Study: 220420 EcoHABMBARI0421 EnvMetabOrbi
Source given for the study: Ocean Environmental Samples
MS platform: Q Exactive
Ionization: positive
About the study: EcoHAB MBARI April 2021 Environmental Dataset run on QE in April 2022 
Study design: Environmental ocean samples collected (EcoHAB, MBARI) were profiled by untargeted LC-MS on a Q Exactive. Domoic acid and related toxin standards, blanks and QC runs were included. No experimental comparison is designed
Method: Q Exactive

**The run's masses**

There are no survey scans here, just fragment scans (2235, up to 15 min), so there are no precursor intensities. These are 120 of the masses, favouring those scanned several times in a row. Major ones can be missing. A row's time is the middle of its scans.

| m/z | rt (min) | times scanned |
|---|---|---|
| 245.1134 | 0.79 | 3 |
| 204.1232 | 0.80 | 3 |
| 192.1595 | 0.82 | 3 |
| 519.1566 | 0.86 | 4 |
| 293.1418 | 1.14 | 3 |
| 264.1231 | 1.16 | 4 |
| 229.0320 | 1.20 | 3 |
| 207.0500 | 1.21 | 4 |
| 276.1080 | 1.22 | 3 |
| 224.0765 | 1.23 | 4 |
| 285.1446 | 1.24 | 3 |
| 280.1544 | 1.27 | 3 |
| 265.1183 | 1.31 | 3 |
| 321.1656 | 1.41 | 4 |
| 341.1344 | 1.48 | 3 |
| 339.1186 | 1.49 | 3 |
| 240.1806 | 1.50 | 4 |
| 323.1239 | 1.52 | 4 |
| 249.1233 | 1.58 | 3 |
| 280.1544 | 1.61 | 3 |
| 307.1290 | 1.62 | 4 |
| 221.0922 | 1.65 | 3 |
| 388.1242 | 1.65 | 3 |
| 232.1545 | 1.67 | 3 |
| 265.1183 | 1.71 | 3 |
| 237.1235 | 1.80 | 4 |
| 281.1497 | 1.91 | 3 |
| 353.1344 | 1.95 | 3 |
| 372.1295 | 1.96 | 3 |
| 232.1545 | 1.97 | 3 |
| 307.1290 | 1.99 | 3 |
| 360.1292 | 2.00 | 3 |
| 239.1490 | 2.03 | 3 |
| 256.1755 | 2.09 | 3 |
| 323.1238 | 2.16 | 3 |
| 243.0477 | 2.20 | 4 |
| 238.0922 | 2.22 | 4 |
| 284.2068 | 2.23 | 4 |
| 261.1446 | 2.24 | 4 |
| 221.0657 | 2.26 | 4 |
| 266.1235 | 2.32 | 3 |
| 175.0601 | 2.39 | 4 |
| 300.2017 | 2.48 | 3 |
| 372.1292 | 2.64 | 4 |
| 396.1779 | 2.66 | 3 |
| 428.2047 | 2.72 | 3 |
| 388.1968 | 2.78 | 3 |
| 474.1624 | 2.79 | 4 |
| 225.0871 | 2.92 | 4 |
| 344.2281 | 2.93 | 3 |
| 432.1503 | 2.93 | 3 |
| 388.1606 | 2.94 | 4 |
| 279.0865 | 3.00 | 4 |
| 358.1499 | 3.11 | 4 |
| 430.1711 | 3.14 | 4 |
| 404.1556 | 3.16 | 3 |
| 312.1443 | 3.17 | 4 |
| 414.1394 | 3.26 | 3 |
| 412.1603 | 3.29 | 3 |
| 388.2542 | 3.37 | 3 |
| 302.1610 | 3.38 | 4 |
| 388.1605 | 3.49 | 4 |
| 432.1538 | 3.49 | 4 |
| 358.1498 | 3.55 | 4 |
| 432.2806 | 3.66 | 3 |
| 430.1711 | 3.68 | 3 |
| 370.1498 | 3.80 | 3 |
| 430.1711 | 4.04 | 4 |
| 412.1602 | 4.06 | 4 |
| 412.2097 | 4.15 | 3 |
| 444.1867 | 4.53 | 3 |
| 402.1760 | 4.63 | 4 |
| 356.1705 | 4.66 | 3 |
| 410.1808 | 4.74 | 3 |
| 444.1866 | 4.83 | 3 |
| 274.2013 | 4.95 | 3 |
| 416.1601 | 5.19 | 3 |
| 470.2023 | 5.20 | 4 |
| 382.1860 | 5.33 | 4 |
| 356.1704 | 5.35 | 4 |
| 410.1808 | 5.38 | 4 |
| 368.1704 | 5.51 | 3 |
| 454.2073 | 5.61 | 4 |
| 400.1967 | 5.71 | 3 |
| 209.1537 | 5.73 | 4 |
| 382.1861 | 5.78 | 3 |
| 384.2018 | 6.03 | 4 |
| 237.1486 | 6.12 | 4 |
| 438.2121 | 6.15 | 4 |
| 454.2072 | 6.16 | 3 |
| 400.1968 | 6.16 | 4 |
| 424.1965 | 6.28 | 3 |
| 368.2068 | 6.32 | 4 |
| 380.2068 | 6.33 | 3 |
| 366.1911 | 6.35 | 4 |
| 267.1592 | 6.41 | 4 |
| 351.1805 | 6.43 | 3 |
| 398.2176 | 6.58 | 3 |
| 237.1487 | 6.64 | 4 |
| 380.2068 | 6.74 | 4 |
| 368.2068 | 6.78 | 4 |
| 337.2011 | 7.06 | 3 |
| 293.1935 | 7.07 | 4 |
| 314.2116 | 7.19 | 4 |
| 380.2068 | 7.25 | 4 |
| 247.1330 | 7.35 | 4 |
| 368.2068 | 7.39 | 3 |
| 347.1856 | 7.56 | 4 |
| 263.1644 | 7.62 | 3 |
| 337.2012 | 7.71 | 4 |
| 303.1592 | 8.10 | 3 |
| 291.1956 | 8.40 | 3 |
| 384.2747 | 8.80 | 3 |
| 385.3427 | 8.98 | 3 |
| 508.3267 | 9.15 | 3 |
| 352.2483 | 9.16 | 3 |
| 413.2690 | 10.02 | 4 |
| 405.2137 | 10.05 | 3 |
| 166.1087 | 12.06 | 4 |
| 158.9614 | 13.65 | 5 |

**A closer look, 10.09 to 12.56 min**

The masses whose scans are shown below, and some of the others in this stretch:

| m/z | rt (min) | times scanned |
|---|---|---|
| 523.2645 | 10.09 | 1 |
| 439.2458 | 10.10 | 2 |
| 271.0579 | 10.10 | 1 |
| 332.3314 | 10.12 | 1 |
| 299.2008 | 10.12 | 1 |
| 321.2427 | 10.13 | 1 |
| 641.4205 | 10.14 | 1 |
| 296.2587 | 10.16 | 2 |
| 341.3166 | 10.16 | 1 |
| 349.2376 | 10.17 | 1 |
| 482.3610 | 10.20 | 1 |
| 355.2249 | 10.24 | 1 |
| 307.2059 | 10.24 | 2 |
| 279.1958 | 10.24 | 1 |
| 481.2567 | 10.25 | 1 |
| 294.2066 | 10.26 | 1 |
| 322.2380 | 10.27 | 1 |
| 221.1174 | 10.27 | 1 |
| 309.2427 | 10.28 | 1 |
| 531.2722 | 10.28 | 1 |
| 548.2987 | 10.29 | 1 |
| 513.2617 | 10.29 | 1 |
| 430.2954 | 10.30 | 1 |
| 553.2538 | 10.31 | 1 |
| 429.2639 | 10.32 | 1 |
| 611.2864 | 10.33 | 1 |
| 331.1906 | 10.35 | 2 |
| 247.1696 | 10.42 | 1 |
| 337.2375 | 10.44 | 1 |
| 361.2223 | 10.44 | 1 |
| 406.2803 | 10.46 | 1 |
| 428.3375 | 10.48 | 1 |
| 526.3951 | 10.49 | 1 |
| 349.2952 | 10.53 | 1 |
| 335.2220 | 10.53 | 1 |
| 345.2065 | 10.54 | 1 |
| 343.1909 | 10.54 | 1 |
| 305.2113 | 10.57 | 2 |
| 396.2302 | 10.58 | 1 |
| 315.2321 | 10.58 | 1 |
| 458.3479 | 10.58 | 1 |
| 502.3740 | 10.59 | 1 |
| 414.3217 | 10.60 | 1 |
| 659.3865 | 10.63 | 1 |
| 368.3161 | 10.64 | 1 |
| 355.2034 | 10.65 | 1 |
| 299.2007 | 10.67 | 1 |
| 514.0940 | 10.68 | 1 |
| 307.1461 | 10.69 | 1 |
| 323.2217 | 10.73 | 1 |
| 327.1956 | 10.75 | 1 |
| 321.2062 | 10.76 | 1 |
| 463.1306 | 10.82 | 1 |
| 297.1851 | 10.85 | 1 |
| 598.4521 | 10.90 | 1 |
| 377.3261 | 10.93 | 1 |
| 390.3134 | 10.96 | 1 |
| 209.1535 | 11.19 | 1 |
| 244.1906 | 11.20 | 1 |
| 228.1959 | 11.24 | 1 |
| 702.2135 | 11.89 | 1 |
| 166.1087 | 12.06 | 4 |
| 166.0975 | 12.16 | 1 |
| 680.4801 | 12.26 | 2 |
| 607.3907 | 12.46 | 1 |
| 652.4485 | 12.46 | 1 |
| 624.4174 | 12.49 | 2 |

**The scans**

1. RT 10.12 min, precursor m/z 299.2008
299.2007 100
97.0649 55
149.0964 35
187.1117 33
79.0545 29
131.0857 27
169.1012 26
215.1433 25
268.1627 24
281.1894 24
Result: Ion formula C20H27O2+; adduct and structure open.
Assigned peaks: 79.0545: C6H7+; 97.0649: C6H9O+; 131.0857: C10H11+ (loss of C10H16O2); 149.0964: C10H13O+ (loss of C10H14O); 169.1012: C13H13+ (loss of C7H14O2); 187.1117: C13H15O+ (loss of C7H12O); 215.1433: C15H19O+ (loss of C5H8O); 281.1894: C20H25O+ (loss of H2O); 299.2007: C20H27O2+ (precursor)

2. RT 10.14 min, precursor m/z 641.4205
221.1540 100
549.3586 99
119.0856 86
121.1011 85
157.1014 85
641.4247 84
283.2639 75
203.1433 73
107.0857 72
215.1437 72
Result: Tentative formulas, best first: C42H57O5+, score 0.69. Top candidate: [M+H]+ of C42H56O5. If C42H57O5+: assigned ions: 549.3586 C35H49O5+, 283.2639 C18H35O2+, 221.1540 C14H21O2+, 215.1437 C15H19O+, 203.1433 C14H19O+, 157.1014 C12H13+, 121.1011 C9H13+, 119.0856 C9H11+, 107.0857 C8H11+. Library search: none.

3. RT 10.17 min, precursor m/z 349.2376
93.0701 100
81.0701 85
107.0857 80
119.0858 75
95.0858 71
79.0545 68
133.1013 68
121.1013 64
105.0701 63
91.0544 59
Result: Likely formula C21H32O4 ([M+H]+, ion C21H33O4+).
Assigned peaks: 79.0545: C6H7+; 81.0701: C6H9+; 91.0544: C7H7+; 93.0701: C7H9+; 95.0858: C7H11+; 105.0701: C8H9+; 107.0857: C8H11+; 119.0858: C9H11+; 121.1013: C9H13+; 133.1013: C10H13+

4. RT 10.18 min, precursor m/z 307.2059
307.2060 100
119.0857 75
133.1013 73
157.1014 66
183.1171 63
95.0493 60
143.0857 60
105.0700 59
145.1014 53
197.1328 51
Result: Best ion formula, uncertain: C22H27O+.
Assigned peaks: 95.0493: C6H7O+; 105.0700: C8H9+; 119.0857: C9H11+ (loss of C13H16O); 133.1013: C10H13+ (loss of C12H14O); 143.0857: C11H11+ (loss of C11H16O); 145.1014: C11H13+ (loss of C11H14O); 157.1014: C12H13+ (loss of C10H14O); 183.1171: C14H15+ (loss of C8H12O); 197.1328: C15H17+ (loss of C7H10O); 307.2060: C22H27O+ (precursor)

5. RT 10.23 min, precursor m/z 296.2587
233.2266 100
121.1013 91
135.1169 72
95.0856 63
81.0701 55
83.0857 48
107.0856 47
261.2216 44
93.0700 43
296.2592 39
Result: Ion formula C18H34NO2+; adduct and structure open.
Assigned peaks: 81.0701: C6H9+; 83.0857: C6H11+; 93.0700: C7H9+; 95.0856: C7H11+; 107.0856: C8H11+ (loss of C10H23NO2); 121.1013: C9H13+ (loss of C9H21NO2); 135.1169: C10H15+ (loss of C8H19NO2); 233.2266: C17H29+ (loss of CH5NO2); 261.2216: C18H29O+ (loss of H2O + NH3); 296.2592: C18H34NO2+ (precursor)

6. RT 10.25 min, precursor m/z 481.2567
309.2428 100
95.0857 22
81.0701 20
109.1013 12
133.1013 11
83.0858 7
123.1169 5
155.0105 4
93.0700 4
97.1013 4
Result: [M+H]+ of LPG 16:2, C22H41O9P.
Assigned peaks: 81.0701: C6H9+; 83.0858: C6H11+; 93.0700: C7H9+; 95.0857: C7H11+; 109.1013: C8H13+; 123.1169: C9H15+; 133.1013: C10H13+; 155.0105: C3H8O5P+; 309.2428: C19H33O3+ (loss of C3H9O6P)

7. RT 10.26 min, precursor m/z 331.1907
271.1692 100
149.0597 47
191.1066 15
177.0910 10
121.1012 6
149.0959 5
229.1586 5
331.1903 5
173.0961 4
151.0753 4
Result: Ion formula C20H27O4+; adduct and structure open.
Assigned peaks: 121.1012: C9H13+; 149.0597: C9H9O2+ (loss of C11H18O2); 149.0959: C10H13O+ (loss of C10H14O3); 177.0910: C11H13O2+ (loss of C9H14O2); 191.1066: C12H15O2+ (loss of C8H12O2); 229.1586: C16H21O+ (loss of C4H6O3); 271.1692: C18H23O2+ (loss of C2H4O2); 331.1903: C20H27O4+ (precursor)

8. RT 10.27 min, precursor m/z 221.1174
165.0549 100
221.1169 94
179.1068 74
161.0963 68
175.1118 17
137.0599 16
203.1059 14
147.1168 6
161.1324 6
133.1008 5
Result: Ion formula C13H17O3+; adduct and structure open.
Assigned peaks: 133.1008: C10H13+ (loss of C3H4O3); 137.0599: C8H9O2+ (loss of C5H8O); 147.1168: C11H15+ (loss of C2H2O3); 161.0963: C11H13O+ (loss of C2H4O2); 165.0549: C9H9O3+ (loss of C4H8); 175.1118: C12H15O+ (loss of CH2O2); 179.1068: C11H15O2+ (loss of C2H2O); 203.1059: C13H15O2+ (loss of H2O); 221.1169: C13H17O3+ (precursor)

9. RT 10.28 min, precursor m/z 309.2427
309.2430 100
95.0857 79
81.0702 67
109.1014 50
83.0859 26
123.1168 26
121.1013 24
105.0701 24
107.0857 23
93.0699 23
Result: Ion formula C19H33O3+; adduct and structure open.
Assigned peaks: 81.0702: C6H9+; 83.0859: C6H11+; 93.0699: C7H9+; 95.0857: C7H11+; 105.0701: C8H9+; 107.0857: C8H11+; 109.1014: C8H13+; 121.1013: C9H13+ (loss of C10H20O3); 123.1168: C9H15+ (loss of C10H18O3); 309.2430: C19H33O3+ (precursor)

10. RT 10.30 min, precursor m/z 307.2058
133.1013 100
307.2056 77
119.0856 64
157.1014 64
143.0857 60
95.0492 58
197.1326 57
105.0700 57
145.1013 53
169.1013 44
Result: Best ion formula, uncertain: C22H27O+.
Assigned peaks: 95.0492: C6H7O+; 105.0700: C8H9+; 119.0856: C9H11+ (loss of C13H16O); 133.1013: C10H13+ (loss of C12H14O); 143.0857: C11H11+ (loss of C11H16O); 145.1013: C11H13+ (loss of C11H14O); 157.1014: C12H13+ (loss of C10H14O); 169.1013: C13H13+ (loss of C9H14O); 197.1326: C15H17+ (loss of C7H10O); 307.2056: C22H27O+ (precursor)

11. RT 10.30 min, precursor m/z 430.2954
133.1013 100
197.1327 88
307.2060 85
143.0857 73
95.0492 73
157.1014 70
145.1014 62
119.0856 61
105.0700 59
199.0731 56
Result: Ion formula C26H40NO4+; adduct and structure open.
Assigned peaks: 95.0492: C6H7O+; 105.0700: C8H9+; 119.0856: C9H11+; 133.1013: C10H13+; 143.0857: C11H11+; 145.1014: C11H13+; 157.1014: C12H13+; 197.1327: C15H17+

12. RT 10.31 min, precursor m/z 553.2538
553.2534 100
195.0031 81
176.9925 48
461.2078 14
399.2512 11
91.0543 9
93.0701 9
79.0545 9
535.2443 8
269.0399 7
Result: Likely the lipid LPG 20:5 (C26H43O9P, [M+Na]+).
Assigned peaks: 79.0545: C6H7+; 91.0543: C7H7+; 93.0701: C7H9+; 176.9925: C3H7NaO5P+; 195.0031: C3H9NaO6P+; 269.0399: C6H15NaO8P+; 535.2443: C26H41NaO8P+ (loss of H2O); 553.2534: C26H43NaO9P+ (precursor)

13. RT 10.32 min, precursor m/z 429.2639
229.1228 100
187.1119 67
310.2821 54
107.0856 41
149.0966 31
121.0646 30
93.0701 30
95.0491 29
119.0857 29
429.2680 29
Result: Best ion formula, uncertain: C26H37O5+.
Assigned peaks: 93.0701: C7H9+; 95.0491: C6H7O+; 107.0856: C8H11+; 119.0857: C9H11+; 121.0646: C8H9O+; 149.0966: C10H13O+; 187.1119: C13H15O+; 229.1228: C15H17O2+; 429.2680: C26H37O5+ (precursor)

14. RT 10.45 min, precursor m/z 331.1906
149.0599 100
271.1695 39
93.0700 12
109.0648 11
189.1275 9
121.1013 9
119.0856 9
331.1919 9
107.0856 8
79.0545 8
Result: Likely formula C20H26O4 ([M+H]+, ion C20H27O4+).
Assigned peaks: 79.0545: C6H7+; 93.0700: C7H9+; 107.0856: C8H11+; 109.0648: C7H9O+; 119.0856: C9H11+; 121.1013: C9H13+; 149.0599: C9H9O2+ (loss of C11H18O2); 189.1275: C13H17O+ (loss of C7H10O3); 271.1695: C18H23O2+ (loss of C2H4O2); 331.1919: C20H27O4+ (precursor)

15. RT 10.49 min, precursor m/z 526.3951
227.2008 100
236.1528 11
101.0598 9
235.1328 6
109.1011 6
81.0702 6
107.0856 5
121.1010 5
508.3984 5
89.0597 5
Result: Best ion formula, uncertain: C26H56NO9+. The call may need more than this one scan.
Assigned peaks: 81.0702: C6H9+; 89.0597: C4H9O2+; 101.0598: C5H9O2+; 107.0856: C8H11+; 109.1011: C8H13+; 121.1010: C9H13+; 227.2008: C14H27O2+; 235.1328: C14H19O3+
Chance of each structure for C26H52O9 [M+NH4]+: CCCCCCCCCCCC(=O)OCCOCCOCCOCCOCCOCCOCCO: 41%; not listed: 59%

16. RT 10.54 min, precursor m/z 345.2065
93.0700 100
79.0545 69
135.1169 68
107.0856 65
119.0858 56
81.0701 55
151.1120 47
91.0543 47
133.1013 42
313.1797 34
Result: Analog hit: 7-ethenyl-1,4a,7-trimethyl-6-oxo-2,3,4,8,8a,9,10,10a-octahydrophenanthrene-1-carboxylic acid | C=CC1(C)CC2CCC3C(C)(C(=O)O)CCCC3(C)C2=CC1=O | [M+H]+ | delta +27.9949 | +CO. (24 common, 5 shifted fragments) Likely C21H28O4, observed as [M+H]+. The link is tentative.
Assigned peaks: 79.0545: C6H7+; 81.0701: C6H9+; 91.0543: C7H7+; 93.0700: C7H9+; 107.0856: C8H11+; 119.0858: C9H11+; 133.1013: C10H13+; 135.1169: C10H15+; 151.1120: C10H15O+ (loss of C11H14O3)

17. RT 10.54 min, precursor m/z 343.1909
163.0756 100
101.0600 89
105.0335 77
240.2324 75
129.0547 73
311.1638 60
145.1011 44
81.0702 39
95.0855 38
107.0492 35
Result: Best ion formula, uncertain: C21H27O4+.
Assigned peaks: 81.0702: C6H9+; 95.0855: C7H11+; 101.0600: C5H9O2+; 105.0335: C7H5O+; 107.0492: C7H7O+; 129.0547: C6H9O3+; 145.1011: C11H13+ (loss of C10H14O4); 163.0756: C10H11O2+ (loss of C11H16O2); 311.1638: C20H23O3+ (loss of CH4O)

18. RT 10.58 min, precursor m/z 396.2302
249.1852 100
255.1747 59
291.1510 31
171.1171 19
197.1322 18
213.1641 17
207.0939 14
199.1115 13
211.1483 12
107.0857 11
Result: Best ion formula, uncertain: C21H35NO4P+. Another ion of the same compound would help confirm this.
Assigned peaks: 107.0857: C8H11+; 171.1171: C13H15+; 197.1322: C15H17+; 199.1115: C14H15O+; 211.1483: C16H19+; 213.1641: C16H21+ (loss of C5H14NO4P); 255.1747: C18H23O+

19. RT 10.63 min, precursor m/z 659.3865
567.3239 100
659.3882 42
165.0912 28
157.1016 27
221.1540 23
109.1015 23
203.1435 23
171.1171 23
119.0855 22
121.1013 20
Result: Low-mass fragments fit 171.1171 C13H15+, 165.0912 C10H13O2+, 157.1016 C12H13+, 121.1013 C9H13+, 119.0855 C9H11+, 109.1015 C8H13+. Tentative formulas, best first: C41H56O5P+, score 0.24; C31H55N4O11+, score 0.20. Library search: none.

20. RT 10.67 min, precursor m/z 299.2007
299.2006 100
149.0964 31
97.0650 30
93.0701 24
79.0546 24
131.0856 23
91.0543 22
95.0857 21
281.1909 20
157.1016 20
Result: Ion formula C20H27O2+; adduct and structure open.
Assigned peaks: 79.0546: C6H7+; 91.0543: C7H7+; 93.0701: C7H9+; 95.0857: C7H11+; 97.0650: C6H9O+; 131.0856: C10H11+ (loss of C10H16O2); 149.0964: C10H13O+ (loss of C10H14O); 157.1016: C12H13+ (loss of C8H14O2); 281.1909: C20H25O+ (loss of H2O); 299.2006: C20H27O2+ (precursor)

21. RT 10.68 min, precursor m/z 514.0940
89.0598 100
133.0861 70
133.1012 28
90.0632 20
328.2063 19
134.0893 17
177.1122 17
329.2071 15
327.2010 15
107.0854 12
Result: Low-mass fragments fit 133.1012 C10H13+, 133.0861 C6H13O3+, 107.0854 C8H11+, 89.0598 C4H9O2+. Commonly read as 133.0861 (polyethylene glycol unit), 89.0598 (polyethylene glycol unit), though other structures fit. No confident formula. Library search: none.

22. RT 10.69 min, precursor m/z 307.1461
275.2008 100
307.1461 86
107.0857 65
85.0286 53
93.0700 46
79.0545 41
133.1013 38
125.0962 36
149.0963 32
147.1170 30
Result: Best ion formula, uncertain: C19H24KO+. Another ion of the same compound would help confirm this.
Assigned peaks: 79.0545: C6H7+; 93.0700: C7H9+; 107.0857: C8H11+; 125.0962: C8H13O+ (loss of C11H11K); 133.1013: C10H13+ (loss of C9H11KO); 147.1170: C11H15+ (loss of C8H9KO); 149.0963: C10H13O+ (loss of C9H11K); 307.1461: C19H24KO+ (precursor)

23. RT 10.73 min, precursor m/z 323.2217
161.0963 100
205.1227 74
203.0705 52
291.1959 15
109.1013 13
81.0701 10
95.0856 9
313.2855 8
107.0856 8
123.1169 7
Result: Likely formula C19H30O4 ([M+H]+, ion C19H31O4+).
Assigned peaks: 81.0701: C6H9+; 95.0856: C7H11+; 107.0856: C8H11+; 109.1013: C8H13+; 123.1169: C9H15+; 161.0963: C11H13O+ (loss of C8H18O3); 205.1227: C13H17O2+ (loss of C6H14O2); 291.1959: C18H27O3+ (loss of CH4O)
Chance of each structure for C19H30O4 [M+H]+: CCCCOCCOCCOC(=O)c1ccc(C(C)(C)C)cc1 (in silico): 21%; not listed: 79%

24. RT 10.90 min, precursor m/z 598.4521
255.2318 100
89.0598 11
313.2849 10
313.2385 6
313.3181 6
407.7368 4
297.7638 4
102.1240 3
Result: Best ion formula, uncertain: C30H64NO10+.
Assigned peaks: 89.0598: C4H9O2+; 255.2318: C16H31O2+; 313.2385: C18H33O4+

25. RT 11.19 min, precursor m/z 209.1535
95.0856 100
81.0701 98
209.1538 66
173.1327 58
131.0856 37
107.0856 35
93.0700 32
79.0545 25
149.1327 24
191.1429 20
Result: Ion formula C13H21O2+; adduct and structure open.
Assigned peaks: 79.0545: C6H7+ (loss of C7H14O2); 81.0701: C6H9+ (loss of C7H12O2); 93.0700: C7H9+ (loss of C6H12O2); 95.0856: C7H11+ (loss of C6H10O2); 107.0856: C8H11+ (loss of C5H10O2); 131.0856: C10H11+; 149.1327: C11H17+ (loss of C2H4O2); 173.1327: C13H17+ (loss of 2 H2O); 191.1429: C13H19O+ (loss of H2O); 209.1538: C13H21O2+ (precursor)

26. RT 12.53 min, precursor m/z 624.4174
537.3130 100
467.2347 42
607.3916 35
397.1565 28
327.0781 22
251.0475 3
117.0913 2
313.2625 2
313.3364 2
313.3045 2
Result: Likely formula C38H55O4P ([M+NH4]+, ion C38H59NO4P+).
Assigned peaks: 327.0781: C18H16O4P+; 397.1565: C23H26O4P+; 467.2347: C28H36O4P+ (loss of C10H23N); 537.3130: C33H46O4P+ (loss of C5H13N); 607.3916: C38H56O4P+ (loss of NH3)
Chance of each structure for C38H55O4P [M+NH4]+: CCC(C)(C)c1ccc(OP(=O)(Oc2ccccc2)Oc2ccc(C(C)(C)CC)cc2C(C)(C)CC)c(C(C)(C)CC)c1 (in silico): 12%; CCC(C)(C)c1ccc(OP(=O)(Oc2ccc(C(C)(C)CC)cc2)Oc2ccc(C(C)(C)CC)cc2C(C)(C)CC)cc1 (in silico): 3%; not listed: 85%

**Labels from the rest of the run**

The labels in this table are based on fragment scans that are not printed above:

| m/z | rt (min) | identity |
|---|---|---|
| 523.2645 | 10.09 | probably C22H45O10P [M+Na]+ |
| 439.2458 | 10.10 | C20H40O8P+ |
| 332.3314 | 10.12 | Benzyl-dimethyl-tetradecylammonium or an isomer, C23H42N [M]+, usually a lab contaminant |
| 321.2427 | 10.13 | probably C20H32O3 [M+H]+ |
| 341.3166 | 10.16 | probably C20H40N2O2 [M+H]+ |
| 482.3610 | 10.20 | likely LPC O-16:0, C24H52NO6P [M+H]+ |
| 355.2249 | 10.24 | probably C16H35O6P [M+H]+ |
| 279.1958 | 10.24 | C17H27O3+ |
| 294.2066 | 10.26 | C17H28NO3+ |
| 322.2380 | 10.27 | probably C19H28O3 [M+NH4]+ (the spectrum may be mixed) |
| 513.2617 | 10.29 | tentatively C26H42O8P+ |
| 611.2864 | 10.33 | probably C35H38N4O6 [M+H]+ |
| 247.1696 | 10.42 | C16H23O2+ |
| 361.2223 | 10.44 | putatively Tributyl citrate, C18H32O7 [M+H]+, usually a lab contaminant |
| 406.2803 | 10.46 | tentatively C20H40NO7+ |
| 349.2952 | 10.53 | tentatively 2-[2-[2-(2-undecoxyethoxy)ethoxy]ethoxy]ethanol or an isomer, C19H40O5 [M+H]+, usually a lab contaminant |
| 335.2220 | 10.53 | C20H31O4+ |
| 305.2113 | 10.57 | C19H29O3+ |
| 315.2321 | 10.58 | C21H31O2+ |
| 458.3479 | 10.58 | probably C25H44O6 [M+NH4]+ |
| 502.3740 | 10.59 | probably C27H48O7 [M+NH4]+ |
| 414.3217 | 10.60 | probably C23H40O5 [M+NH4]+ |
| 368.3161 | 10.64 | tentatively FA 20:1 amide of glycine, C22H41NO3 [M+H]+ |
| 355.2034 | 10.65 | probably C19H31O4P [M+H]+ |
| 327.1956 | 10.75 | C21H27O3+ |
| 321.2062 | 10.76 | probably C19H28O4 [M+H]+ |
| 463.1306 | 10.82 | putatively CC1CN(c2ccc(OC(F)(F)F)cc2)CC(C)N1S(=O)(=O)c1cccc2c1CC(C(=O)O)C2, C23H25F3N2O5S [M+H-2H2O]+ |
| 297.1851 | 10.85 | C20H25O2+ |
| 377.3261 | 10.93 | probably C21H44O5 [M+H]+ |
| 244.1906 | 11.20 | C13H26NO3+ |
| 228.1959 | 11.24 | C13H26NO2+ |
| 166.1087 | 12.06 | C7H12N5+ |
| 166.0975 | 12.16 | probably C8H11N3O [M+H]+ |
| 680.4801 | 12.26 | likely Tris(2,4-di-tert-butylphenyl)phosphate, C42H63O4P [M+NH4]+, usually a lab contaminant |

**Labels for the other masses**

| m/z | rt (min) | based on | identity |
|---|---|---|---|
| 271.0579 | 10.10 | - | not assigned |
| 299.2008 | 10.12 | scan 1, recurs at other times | C20H27O2+ (perhaps background, or a peak's tail) |
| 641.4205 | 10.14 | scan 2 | not assigned |
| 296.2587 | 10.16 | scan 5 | C18H34NO2+ |
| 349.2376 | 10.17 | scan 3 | probably C21H32O4 [M+H]+ |
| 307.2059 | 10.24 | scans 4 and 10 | tentatively C22H27O+ |
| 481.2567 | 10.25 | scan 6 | LPG 16:2, C22H41O9P [M+H]+ |
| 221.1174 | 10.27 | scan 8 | C13H17O3+ |
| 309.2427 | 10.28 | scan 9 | C19H33O3+ |
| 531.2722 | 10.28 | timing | probably [M+H]+ of the molecule that gives 553.2538 (likely LPG 20:5) |
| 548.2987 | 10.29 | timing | probably [M+NH4]+ of the molecule that gives 553.2538 (likely LPG 20:5) |
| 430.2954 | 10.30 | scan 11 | C26H40NO4+ |
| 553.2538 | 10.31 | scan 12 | likely LPG 20:5, C26H43O9P [M+Na]+ |
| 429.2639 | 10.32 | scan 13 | tentatively C26H37O5+ |
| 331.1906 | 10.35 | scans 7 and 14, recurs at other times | probably C20H26O4 [M+H]+ (perhaps background, or a peak's tail) |
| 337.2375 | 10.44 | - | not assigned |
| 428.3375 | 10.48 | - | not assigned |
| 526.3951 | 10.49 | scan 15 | tentatively C26H56NO9+ |
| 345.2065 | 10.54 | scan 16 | probably C21H28O4 [M+H]+ |
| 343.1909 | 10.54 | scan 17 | tentatively C21H27O4+ |
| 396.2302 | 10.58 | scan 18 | tentatively C21H35NO4P+ |
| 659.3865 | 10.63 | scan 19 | not assigned |
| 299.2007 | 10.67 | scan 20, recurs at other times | C20H27O2+ (perhaps background, or a peak's tail) |
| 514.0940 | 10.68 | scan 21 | not assigned |
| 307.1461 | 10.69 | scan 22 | tentatively C19H24KO+ |
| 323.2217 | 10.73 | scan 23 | probably C19H30O4 [M+H]+ |
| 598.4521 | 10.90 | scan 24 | tentatively C30H64NO10+ |
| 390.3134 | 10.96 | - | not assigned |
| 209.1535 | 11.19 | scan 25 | C13H21O2+ |
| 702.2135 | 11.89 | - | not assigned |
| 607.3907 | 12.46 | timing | probably [M+H]+ of the molecule that gives 624.4174 (C38H55O4P) |
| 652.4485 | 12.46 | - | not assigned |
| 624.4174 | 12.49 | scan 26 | probably C38H55O4P [M+NH4]+ |

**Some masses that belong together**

- At 10.31 min, 3 masses probably come from one molecule, likely LPG 20:5 (C26H43O9P): 553.2538 [M+Na]+, 531.2722 [M+H]+ and 548.2987 [M+NH4]+.
- At 12.49 min, 2 masses probably come from one molecule, C38H55O4P: 624.4174 [M+NH4]+ and 607.3907 [M+H]+.